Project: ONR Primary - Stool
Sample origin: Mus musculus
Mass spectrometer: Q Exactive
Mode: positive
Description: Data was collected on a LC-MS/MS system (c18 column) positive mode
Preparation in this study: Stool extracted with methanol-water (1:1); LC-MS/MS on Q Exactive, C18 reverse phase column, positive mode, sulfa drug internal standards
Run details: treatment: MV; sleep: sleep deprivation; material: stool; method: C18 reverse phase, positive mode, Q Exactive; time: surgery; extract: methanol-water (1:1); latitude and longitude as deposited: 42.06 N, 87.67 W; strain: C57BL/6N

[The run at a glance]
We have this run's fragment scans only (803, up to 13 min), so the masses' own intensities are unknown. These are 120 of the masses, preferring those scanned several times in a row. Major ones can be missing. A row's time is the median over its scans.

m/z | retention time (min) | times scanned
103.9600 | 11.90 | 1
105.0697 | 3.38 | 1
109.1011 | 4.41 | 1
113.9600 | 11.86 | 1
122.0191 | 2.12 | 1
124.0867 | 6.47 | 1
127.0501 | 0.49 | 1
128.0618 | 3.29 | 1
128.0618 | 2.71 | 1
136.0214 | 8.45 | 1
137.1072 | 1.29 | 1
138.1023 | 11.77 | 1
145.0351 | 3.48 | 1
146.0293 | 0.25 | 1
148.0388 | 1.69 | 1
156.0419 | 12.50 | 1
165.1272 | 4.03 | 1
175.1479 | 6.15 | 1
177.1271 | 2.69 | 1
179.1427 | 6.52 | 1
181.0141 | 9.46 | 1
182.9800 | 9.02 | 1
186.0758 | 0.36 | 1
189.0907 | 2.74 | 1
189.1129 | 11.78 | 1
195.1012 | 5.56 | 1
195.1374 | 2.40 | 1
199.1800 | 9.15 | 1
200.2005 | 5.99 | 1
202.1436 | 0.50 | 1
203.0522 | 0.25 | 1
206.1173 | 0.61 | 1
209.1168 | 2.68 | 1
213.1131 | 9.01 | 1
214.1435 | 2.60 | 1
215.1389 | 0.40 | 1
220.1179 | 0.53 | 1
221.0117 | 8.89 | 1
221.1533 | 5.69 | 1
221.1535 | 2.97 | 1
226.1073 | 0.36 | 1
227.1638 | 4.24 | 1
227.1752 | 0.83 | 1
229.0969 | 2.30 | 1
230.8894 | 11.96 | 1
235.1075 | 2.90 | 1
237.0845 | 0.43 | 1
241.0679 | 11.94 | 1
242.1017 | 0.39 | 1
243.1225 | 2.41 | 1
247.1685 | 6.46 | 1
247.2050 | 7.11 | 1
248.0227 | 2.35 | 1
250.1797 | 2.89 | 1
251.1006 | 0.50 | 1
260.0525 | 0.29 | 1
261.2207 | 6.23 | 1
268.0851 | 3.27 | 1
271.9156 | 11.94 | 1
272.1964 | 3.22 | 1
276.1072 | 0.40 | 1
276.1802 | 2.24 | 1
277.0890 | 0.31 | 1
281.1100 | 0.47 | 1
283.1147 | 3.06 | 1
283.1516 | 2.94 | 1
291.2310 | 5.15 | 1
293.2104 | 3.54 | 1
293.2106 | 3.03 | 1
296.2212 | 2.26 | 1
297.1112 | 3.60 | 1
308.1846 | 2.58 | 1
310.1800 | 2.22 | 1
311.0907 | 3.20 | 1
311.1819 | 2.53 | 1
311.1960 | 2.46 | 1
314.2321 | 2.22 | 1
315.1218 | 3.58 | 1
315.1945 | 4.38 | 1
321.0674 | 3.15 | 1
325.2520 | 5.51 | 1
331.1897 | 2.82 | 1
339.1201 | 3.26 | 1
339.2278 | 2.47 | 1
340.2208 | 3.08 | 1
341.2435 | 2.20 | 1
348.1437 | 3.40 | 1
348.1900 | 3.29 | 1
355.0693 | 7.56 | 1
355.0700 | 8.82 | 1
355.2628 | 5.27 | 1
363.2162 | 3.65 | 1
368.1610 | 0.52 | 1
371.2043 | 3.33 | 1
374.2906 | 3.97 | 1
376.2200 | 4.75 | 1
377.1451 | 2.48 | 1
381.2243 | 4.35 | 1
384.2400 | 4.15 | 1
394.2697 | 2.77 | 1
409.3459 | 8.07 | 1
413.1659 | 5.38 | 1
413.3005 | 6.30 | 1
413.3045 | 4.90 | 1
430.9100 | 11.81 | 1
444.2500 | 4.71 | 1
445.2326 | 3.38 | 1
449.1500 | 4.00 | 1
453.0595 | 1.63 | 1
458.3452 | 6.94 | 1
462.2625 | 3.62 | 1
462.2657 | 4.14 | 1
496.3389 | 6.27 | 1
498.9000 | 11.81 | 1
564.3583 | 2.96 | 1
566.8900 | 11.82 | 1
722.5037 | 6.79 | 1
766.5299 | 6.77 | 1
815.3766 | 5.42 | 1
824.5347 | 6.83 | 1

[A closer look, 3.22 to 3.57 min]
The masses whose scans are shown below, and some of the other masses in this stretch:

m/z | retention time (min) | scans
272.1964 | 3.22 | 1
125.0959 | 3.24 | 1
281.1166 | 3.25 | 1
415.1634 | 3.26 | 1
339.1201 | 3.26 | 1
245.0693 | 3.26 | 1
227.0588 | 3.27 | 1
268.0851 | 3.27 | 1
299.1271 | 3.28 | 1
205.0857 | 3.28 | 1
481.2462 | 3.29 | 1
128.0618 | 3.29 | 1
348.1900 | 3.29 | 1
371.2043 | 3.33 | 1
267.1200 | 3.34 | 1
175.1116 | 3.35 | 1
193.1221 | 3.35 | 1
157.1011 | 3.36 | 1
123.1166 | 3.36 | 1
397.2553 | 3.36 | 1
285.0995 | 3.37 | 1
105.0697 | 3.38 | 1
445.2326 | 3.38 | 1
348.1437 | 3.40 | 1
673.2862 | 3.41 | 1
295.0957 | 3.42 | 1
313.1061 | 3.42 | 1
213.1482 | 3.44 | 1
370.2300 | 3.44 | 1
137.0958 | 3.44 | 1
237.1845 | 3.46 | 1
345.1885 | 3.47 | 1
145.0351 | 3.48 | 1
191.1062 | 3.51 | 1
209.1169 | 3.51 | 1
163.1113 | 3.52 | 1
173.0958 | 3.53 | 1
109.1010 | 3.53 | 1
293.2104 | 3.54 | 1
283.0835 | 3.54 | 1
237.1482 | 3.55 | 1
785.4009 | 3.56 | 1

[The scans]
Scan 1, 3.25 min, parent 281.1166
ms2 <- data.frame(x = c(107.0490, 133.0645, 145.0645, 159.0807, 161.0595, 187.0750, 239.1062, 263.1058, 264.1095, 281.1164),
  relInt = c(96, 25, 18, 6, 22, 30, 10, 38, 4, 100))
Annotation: The ion is C18H17O3+.
Assigned peaks:
281.1164 C18H17O3+ (precursor)
263.1058 C18H15O2+ (H2O lost)
239.1062 C16H15O2+ (C2H2O lost)
187.0750 C12H11O2+ (C6H6O lost)
161.0595 C10H9O2+
159.0807 C11H11O+
145.0645 C10H9O+
133.0645 C9H9O+
107.0490 C7H7O+

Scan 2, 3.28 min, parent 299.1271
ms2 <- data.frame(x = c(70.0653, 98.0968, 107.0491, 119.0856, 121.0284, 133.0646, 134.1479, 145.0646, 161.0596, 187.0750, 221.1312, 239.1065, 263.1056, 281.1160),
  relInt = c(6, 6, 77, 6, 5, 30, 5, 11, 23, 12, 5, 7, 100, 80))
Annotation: Tentative: Enterolactone (C18H18O4, [M+H]+), O=C1OCC(Cc2cccc(O)c2)C1Cc1cccc(O)c1, or a close isomer.
Assigned peaks:
281.1160 C18H17O3+ (H2O lost)
263.1056 C18H15O2+ (2 H2O lost)
239.1065 C16H15O2+ (C2H4O2 lost)
187.0750 C12H11O2+
161.0596 C10H9O2+
145.0646 C10H9O+
133.0646 C9H9O+
107.0491 C7H7O+

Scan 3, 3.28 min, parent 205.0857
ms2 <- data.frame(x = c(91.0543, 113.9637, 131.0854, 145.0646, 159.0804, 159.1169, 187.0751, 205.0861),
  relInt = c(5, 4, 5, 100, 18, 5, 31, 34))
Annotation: The ion is C12H13O3+.
Assigned peaks:
205.0861 C12H13O3+ (precursor)
187.0751 C12H11O2+ (H2O lost)
159.0804 C11H11O+ (CH2O2 lost)
145.0646 C10H9O+ (C2H4O2 lost)
131.0854 C10H11+ (C2H2O3 lost)
91.0543 C7H7+

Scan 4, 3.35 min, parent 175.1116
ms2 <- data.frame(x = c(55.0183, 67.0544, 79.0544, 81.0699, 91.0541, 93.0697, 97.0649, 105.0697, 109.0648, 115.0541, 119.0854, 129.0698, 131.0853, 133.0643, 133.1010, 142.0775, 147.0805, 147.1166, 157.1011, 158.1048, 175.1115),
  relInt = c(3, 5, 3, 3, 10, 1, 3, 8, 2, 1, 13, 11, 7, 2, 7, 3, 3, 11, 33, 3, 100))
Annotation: The ion is C12H15O+.
Assigned peaks:
175.1115 C12H15O+ (precursor)
157.1011 C12H13+ (H2O lost)
147.1166 C11H15+ (CO lost)
147.0805 C10H11O+ (C2H4 lost)
133.1010 C10H13+ (C2H2O lost)
133.0643 C9H9O+ (C3H6 lost)
131.0853 C10H11+ (C2H4O lost)
129.0698 C10H9+ (C2H6O lost)
119.0854 C9H11+ (C3H4O lost)
115.0541 C9H7+ (C3H8O lost)
109.0648 C7H9O+ (C5H6 lost)
105.0697 C8H9+ (C4H6O lost)
97.0649 C6H9O+ (C6H6 lost)
93.0697 C7H9+ (C5H6O lost)
91.0541 C7H7+ (C5H8O lost)
81.0699 C6H9+ (C6H6O lost)
79.0544 C6H7+ (C6H8O lost)
67.0544 C5H7+
55.0183 C3H3O+

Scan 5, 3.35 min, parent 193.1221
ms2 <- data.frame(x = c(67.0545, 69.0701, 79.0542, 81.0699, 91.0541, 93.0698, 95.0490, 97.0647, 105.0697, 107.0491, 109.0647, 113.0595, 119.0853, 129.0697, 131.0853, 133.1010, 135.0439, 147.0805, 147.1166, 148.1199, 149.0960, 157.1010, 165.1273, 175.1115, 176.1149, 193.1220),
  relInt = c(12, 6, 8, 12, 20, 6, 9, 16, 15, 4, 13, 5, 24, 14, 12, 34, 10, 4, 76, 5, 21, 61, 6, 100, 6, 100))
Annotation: The ion is C12H17O2+.
Assigned peaks:
193.1220 C12H17O2+ (precursor)
175.1115 C12H15O+ (H2O lost)
165.1273 C11H17O+ (CO lost)
157.1010 C12H13+ (2 H2O lost)
149.0960 C10H13O+ (C2H4O lost)
147.1166 C11H15+ (CH2O2 lost)
147.0805 C10H11O+ (C2H6O lost)
135.0439 C8H7O2+ (C4H10 lost)
133.1010 C10H13+ (C2H4O2 lost)
131.0853 C10H11+ (C2H6O2 lost)
129.0697 C10H9+
119.0853 C9H11+ (C3H6O2 lost)
113.0595 C6H9O2+ (C6H8 lost)
109.0647 C7H9O+ (C5H8O lost)
107.0491 C7H7O+ (C5H10O lost)
105.0697 C8H9+ (C4H8O2 lost)
97.0647 C6H9O+ (C6H8O lost)
95.0490 C6H7O+ (C6H10O lost)
93.0698 C7H9+
91.0541 C7H7+
81.0699 C6H9+
79.0542 C6H7+
69.0701 C5H9+
67.0545 C5H7+

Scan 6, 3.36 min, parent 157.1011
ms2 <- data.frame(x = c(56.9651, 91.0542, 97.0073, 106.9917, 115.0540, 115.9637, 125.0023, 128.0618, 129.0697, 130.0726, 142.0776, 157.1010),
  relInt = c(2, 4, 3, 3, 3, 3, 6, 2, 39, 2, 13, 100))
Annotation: The ion is C12H13+.
Assigned peaks:
157.1010 C12H13+ (precursor)
142.0776 C11H10+•
129.0697 C10H9+ (C2H4 lost)
115.0540 C9H7+ (C3H6 lost)
91.0542 C7H7+ (C5H6 lost)

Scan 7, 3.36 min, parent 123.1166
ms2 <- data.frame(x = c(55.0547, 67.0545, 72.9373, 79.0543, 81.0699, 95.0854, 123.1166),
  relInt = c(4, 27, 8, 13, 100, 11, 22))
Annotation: The ion is C9H15+.
Assigned peaks:
123.1166 C9H15+ (precursor)
95.0854 C7H11+ (C2H4 lost)
81.0699 C6H9+ (C3H6 lost)
79.0543 C6H7+ (C3H8 lost)
67.0545 C5H7+ (C4H8 lost)
55.0547 C4H7+ (C5H8 lost)

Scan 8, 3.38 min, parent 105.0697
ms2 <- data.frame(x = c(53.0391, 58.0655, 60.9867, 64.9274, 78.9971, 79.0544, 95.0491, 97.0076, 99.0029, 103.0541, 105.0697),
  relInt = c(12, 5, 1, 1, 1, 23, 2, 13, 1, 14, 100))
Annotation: The ion is C8H9+.
Assigned peaks:
105.0697 C8H9+ (precursor)
79.0544 C6H7+ (C2H2 lost)
53.0391 C4H5+ (C4H4 lost)

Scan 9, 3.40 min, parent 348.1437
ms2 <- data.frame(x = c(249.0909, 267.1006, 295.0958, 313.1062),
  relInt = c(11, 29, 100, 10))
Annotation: The ion is C18H22NO6+.
Assigned peaks:
313.1062 C18H17O5+ (H2O + NH3 lost)
295.0958 C18H15O4+ (2 H2O + NH3 lost)
267.1006 C17H15O3+
249.0909 C17H13O2+

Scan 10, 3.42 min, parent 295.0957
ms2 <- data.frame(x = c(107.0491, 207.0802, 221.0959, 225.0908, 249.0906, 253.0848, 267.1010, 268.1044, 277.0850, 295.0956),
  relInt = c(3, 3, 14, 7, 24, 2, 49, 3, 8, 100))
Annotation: The ion is C18H15O4+.
Assigned peaks:
295.0956 C18H15O4+ (precursor)
277.0850 C18H13O3+ (H2O lost)
267.1010 C17H15O3+ (CO lost)
253.0848 C16H13O3+ (C2H2O lost)
249.0906 C17H13O2+ (CH2O2 lost)
225.0908 C15H13O2+ (C3H2O2 lost)
221.0959 C16H13O+ (C2H2O3 lost)
207.0802 C15H11O+ (C3H4O3 lost)
107.0491 C7H7O+

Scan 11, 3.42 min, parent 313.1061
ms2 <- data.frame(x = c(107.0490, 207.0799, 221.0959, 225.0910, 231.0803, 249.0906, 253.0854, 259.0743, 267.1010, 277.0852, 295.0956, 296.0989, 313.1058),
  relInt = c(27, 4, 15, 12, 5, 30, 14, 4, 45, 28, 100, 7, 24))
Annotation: Ion C18H17O5+, likely [M+H]+ of C18H16O5; structure open.
Assigned peaks:
313.1058 C18H17O5+ (precursor)
295.0956 C18H15O4+ (H2O lost)
277.0852 C18H13O3+ (2 H2O lost)
267.1010 C17H15O3+ (CH2O2 lost)
259.0743 C18H11O2+ (3 H2O lost)
253.0854 C16H13O3+ (C2H4O2 lost)
249.0906 C17H13O2+ (CH2O2 + H2O lost)
231.0803 C17H11O+
225.0910 C15H13O2+ (C3H4O3 lost)
221.0959 C16H13O+ (C2H4O4 lost)
207.0799 C15H11O+
107.0490 C7H7O+

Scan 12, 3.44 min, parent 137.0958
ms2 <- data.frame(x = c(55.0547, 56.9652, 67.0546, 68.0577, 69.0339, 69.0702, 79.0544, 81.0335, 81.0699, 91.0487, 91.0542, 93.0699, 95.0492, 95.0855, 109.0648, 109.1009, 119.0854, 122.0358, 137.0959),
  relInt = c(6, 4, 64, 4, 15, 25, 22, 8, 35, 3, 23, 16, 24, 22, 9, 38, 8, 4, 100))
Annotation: The ion is C9H13O+.
Assigned peaks:
137.0959 C9H13O+ (precursor)
119.0854 C9H11+ (H2O lost)
109.1009 C8H13+ (CO lost)
109.0648 C7H9O+ (C2H4 lost)
95.0855 C7H11+ (C2H2O lost)
95.0492 C6H7O+ (C3H6 lost)
93.0699 C7H9+ (C2H4O lost)
91.0542 C7H7+ (C2H6O lost)
81.0699 C6H9+ (C3H4O lost)
81.0335 C5H5O+ (C4H8 lost)
79.0544 C6H7+ (C3H6O lost)
69.0702 C5H9+ (C4H4O lost)
69.0339 C4H5O+ (C5H8 lost)
67.0546 C5H7+ (C4H6O lost)
55.0547 C4H7+ (C5H6O lost)

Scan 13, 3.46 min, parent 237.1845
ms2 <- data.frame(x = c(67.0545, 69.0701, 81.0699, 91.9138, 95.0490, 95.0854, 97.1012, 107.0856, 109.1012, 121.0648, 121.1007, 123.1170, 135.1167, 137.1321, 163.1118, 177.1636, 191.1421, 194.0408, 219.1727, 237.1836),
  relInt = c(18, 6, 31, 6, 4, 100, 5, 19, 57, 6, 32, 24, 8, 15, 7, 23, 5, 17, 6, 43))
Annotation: Ion C15H25O2+, likely [M+H]+ of C15H24O2; structure open.
Assigned peaks:
237.1836 C15H25O2+ (precursor)
191.1421 C13H19O+ (C2H6O lost)
177.1636 C13H21+ (C2H4O2 lost)
163.1118 C11H15O+ (C4H10O lost)
137.1321 C10H17+
135.1167 C10H15+
123.1170 C9H15+
121.1007 C9H13+
121.0648 C8H9O+
109.1012 C8H13+
107.0856 C8H11+
97.1012 C7H13+
95.0854 C7H11+
95.0490 C6H7O+
81.0699 C6H9+
69.0701 C5H9+
67.0545 C5H7+

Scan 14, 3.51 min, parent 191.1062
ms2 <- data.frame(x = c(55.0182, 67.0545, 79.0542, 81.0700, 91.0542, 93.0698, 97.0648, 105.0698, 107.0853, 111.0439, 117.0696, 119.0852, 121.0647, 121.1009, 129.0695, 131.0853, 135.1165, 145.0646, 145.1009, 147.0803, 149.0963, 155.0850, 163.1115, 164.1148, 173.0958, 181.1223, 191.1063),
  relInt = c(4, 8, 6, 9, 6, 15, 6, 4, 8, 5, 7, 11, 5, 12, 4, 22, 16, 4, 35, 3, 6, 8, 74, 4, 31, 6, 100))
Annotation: The ion is C12H15O2+.
Assigned peaks:
191.1063 C12H15O2+ (precursor)
173.0958 C12H13O+ (H2O lost)
163.1115 C11H15O+ (CO lost)
155.0850 C12H11+ (2 H2O lost)
149.0963 C10H13O+ (C2H2O lost)
147.0803 C10H11O+ (C2H4O lost)
145.1009 C11H13+ (CH2O2 lost)
145.0646 C10H9O+ (C2H6O lost)
135.1165 C10H15+ (C2O2 lost)
131.0853 C10H11+ (C2H4O2 lost)
129.0695 C10H9+ (C2H6O2 lost)
121.1009 C9H13+ (C3H2O2 lost)
121.0647 C8H9O+ (C4H6O lost)
119.0852 C9H11+ (C3H4O2 lost)
117.0696 C9H9+ (C3H6O2 lost)
111.0439 C6H7O2+ (C6H8 lost)
107.0853 C8H11+ (C4H4O2 lost)
105.0698 C8H9+ (C4H6O2 lost)
97.0648 C6H9O+ (C6H6O lost)
93.0698 C7H9+ (C5H6O2 lost)
91.0542 C7H7+
81.0700 C6H9+
79.0542 C6H7+
67.0545 C5H7+
55.0182 C3H3O+

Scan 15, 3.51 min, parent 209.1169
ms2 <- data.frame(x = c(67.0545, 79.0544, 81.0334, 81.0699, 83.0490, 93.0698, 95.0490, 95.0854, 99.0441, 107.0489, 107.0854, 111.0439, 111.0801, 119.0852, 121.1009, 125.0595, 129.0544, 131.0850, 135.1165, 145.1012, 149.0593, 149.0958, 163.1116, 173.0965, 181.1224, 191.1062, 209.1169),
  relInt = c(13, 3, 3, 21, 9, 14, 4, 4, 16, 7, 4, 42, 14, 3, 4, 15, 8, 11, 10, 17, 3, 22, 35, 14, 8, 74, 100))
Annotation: The ion is C12H17O3+.
Assigned peaks:
209.1169 C12H17O3+ (precursor)
191.1062 C12H15O2+ (H2O lost)
181.1224 C11H17O2+ (CO lost)
173.0965 C12H13O+ (2 H2O lost)
163.1116 C11H15O+ (CH2O2 lost)
149.0958 C10H13O+ (C2H4O2 lost)
149.0593 C9H9O2+ (C3H8O lost)
145.1012 C11H13+ (CH2O2 + H2O lost)
135.1165 C10H15+ (C2H2O3 lost)
131.0850 C10H11+ (C2H6O3 lost)
129.0544 C6H9O3+ (C6H8 lost)
125.0595 C7H9O2+ (C5H8O lost)
121.1009 C9H13+ (C3H4O3 lost)
119.0852 C9H11+ (C3H6O3 lost)
111.0801 C7H11O+ (C5H6O2 lost)
111.0439 C6H7O2+ (C6H10O lost)
107.0854 C8H11+
107.0489 C7H7O+
99.0441 C5H7O2+
95.0854 C7H11+
95.0490 C6H7O+
93.0698 C7H9+
83.0490 C5H7O+
81.0699 C6H9+
81.0334 C5H5O+
79.0544 C6H7+
67.0545 C5H7+

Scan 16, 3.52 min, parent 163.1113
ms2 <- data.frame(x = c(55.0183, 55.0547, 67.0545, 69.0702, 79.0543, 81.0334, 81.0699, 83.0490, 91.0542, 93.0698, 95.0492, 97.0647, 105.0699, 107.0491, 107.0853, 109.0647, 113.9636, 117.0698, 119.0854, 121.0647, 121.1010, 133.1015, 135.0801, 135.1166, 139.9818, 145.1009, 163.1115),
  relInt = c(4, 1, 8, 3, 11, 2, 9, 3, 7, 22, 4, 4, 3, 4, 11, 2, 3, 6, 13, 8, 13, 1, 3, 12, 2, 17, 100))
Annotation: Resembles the [M+H-2H2O]+ spectrum of Dihydrojasmonic Acid (CCCCCC1C(=O)CCC1CC(=O)O, m/z 177.1274); the precursor differs by -CH2. Ion formula C11H15O+. The formula is firmer than the structure.
Assigned peaks:
163.1115 C11H15O+ (precursor)
145.1009 C11H13+ (H2O lost)
135.1166 C10H15+ (CO lost)
135.0801 C9H11O+ (C2H4 lost)
133.1015 C10H13+ (CH2O lost)
121.1010 C9H13+ (C2H2O lost)
121.0647 C8H9O+ (C3H6 lost)
119.0854 C9H11+ (C2H4O lost)
117.0698 C9H9+ (C2H6O lost)
109.0647 C7H9O+ (C4H6 lost)
107.0853 C8H11+ (C3H4O lost)
107.0491 C7H7O+ (C4H8 lost)
105.0699 C8H9+ (C3H6O lost)
97.0647 C6H9O+ (C5H6 lost)
95.0492 C6H7O+ (C5H8 lost)
93.0698 C7H9+ (C4H6O lost)
91.0542 C7H7+ (C4H8O lost)
83.0490 C5H7O+ (C6H8 lost)
81.0699 C6H9+ (C5H6O lost)
81.0334 C5H5O+ (C6H10 lost)
79.0543 C6H7+ (C5H8O lost)
69.0702 C5H9+ (C6H6O lost)
67.0545 C5H7+ (C6H8O lost)
55.0547 C4H7+
55.0183 C3H3O+

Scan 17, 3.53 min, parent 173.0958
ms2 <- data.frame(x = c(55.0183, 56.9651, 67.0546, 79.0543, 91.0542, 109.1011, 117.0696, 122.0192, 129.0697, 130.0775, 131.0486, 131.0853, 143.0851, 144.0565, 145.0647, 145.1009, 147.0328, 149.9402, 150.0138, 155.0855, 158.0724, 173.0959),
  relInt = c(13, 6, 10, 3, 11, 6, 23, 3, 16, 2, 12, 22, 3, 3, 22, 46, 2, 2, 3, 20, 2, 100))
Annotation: The ion is C12H13O+.
Assigned peaks:
173.0959 C12H13O+ (precursor)
155.0855 C12H11+ (H2O lost)
145.1009 C11H13+ (CO lost)
145.0647 C10H9O+ (C2H4 lost)
143.0851 C11H11+ (CH2O lost)
131.0853 C10H11+ (C2H2O lost)
131.0486 C9H7O+ (C3H6 lost)
129.0697 C10H9+ (C2H4O lost)
117.0696 C9H9+ (C3H4O lost)
91.0542 C7H7+ (C5H6O lost)
79.0543 C6H7+ (C6H6O lost)
67.0546 C5H7+
55.0183 C3H3O+

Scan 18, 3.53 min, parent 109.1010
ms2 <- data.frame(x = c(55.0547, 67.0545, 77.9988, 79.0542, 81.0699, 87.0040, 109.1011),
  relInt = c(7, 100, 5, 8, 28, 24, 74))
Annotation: The ion is C8H13+.
Assigned peaks:
109.1011 C8H13+ (precursor)
81.0699 C6H9+ (C2H4 lost)
79.0542 C6H7+ (C2H6 lost)
67.0545 C5H7+ (C3H6 lost)
55.0547 C4H7+ (C4H6 lost)

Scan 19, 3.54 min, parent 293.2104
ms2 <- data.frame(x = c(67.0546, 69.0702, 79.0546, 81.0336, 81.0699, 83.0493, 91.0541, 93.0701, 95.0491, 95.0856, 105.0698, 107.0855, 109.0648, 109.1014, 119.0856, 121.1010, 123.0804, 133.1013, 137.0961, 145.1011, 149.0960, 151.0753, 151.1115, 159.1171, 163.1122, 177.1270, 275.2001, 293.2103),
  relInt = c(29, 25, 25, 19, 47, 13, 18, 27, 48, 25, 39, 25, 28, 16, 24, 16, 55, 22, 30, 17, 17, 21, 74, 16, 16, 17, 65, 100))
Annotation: The ion is C18H29O3+.
Assigned peaks:
293.2103 C18H29O3+ (precursor)
275.2001 C18H27O2+ (H2O lost)
177.1270 C12H17O+
163.1122 C11H15O+
159.1171 C12H15+
151.1115 C10H15O+
151.0753 C9H11O2+
149.0960 C10H13O+
145.1011 C11H13+
137.0961 C9H13O+
133.1013 C10H13+
123.0804 C8H11O+
121.1010 C9H13+
119.0856 C9H11+
109.1014 C8H13+
109.0648 C7H9O+
107.0855 C8H11+
105.0698 C8H9+
95.0856 C7H11+
95.0491 C6H7O+
93.0701 C7H9+
91.0541 C7H7+
83.0493 C5H7O+
81.0699 C6H9+
81.0336 C5H5O+
79.0546 C6H7+
69.0702 C5H9+
67.0546 C5H7+

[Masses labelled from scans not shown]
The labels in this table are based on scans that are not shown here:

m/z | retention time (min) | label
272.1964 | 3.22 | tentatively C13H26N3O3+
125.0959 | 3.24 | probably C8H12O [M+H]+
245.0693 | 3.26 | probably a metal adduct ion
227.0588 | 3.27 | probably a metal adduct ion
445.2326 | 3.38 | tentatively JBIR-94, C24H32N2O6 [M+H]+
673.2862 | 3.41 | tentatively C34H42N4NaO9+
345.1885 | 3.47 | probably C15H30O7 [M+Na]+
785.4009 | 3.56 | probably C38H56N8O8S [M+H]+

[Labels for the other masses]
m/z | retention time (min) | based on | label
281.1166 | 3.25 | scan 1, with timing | probably [M+H-H2O]+ of the molecule that gives 299.1271 (tentatively Enterolactone or an isomer)
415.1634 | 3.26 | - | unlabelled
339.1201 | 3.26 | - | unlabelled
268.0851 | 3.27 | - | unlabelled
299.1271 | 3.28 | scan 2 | tentatively Enterolactone or an isomer, C18H18O4 [M+H]+
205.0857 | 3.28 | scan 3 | C12H13O3+
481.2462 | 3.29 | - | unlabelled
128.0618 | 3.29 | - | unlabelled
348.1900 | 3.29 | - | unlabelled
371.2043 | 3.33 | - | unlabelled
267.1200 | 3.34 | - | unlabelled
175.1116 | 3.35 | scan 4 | C12H15O+
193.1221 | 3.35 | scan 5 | C12H17O2+
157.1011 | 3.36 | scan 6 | C12H13+
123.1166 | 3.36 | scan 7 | C9H15+
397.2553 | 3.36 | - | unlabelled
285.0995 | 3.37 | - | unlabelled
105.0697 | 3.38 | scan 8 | C8H9+
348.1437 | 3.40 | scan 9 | C18H22NO6+
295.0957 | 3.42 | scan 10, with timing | probably [M+H-H2O]+ of the molecule that gives 313.1061 (C18H16O5)
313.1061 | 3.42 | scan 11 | probably C18H16O5 [M+H]+
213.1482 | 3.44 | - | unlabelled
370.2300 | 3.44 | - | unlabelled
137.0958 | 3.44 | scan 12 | C9H13O+
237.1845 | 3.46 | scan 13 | probably C15H24O2 [M+H]+
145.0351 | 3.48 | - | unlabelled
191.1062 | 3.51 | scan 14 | C12H15O2+
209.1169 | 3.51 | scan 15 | C12H17O3+
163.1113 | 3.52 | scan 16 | C11H15O+
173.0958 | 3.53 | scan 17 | C12H13O+
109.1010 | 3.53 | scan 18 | C8H13+
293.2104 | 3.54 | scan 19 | C18H29O3+
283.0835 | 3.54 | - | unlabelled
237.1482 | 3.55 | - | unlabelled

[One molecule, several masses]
- At 3.28 min, 2 masses probably come from one molecule, tentatively Enterolactone or an isomer (C18H18O4): 299.1271 [M+H]+ and 281.1166 [M+H-H2O]+.
- At 3.42 min, 2 masses probably come from one molecule, C18H16O5: 313.1061 [M+H]+ and 295.0957 [M+H-H2O]+.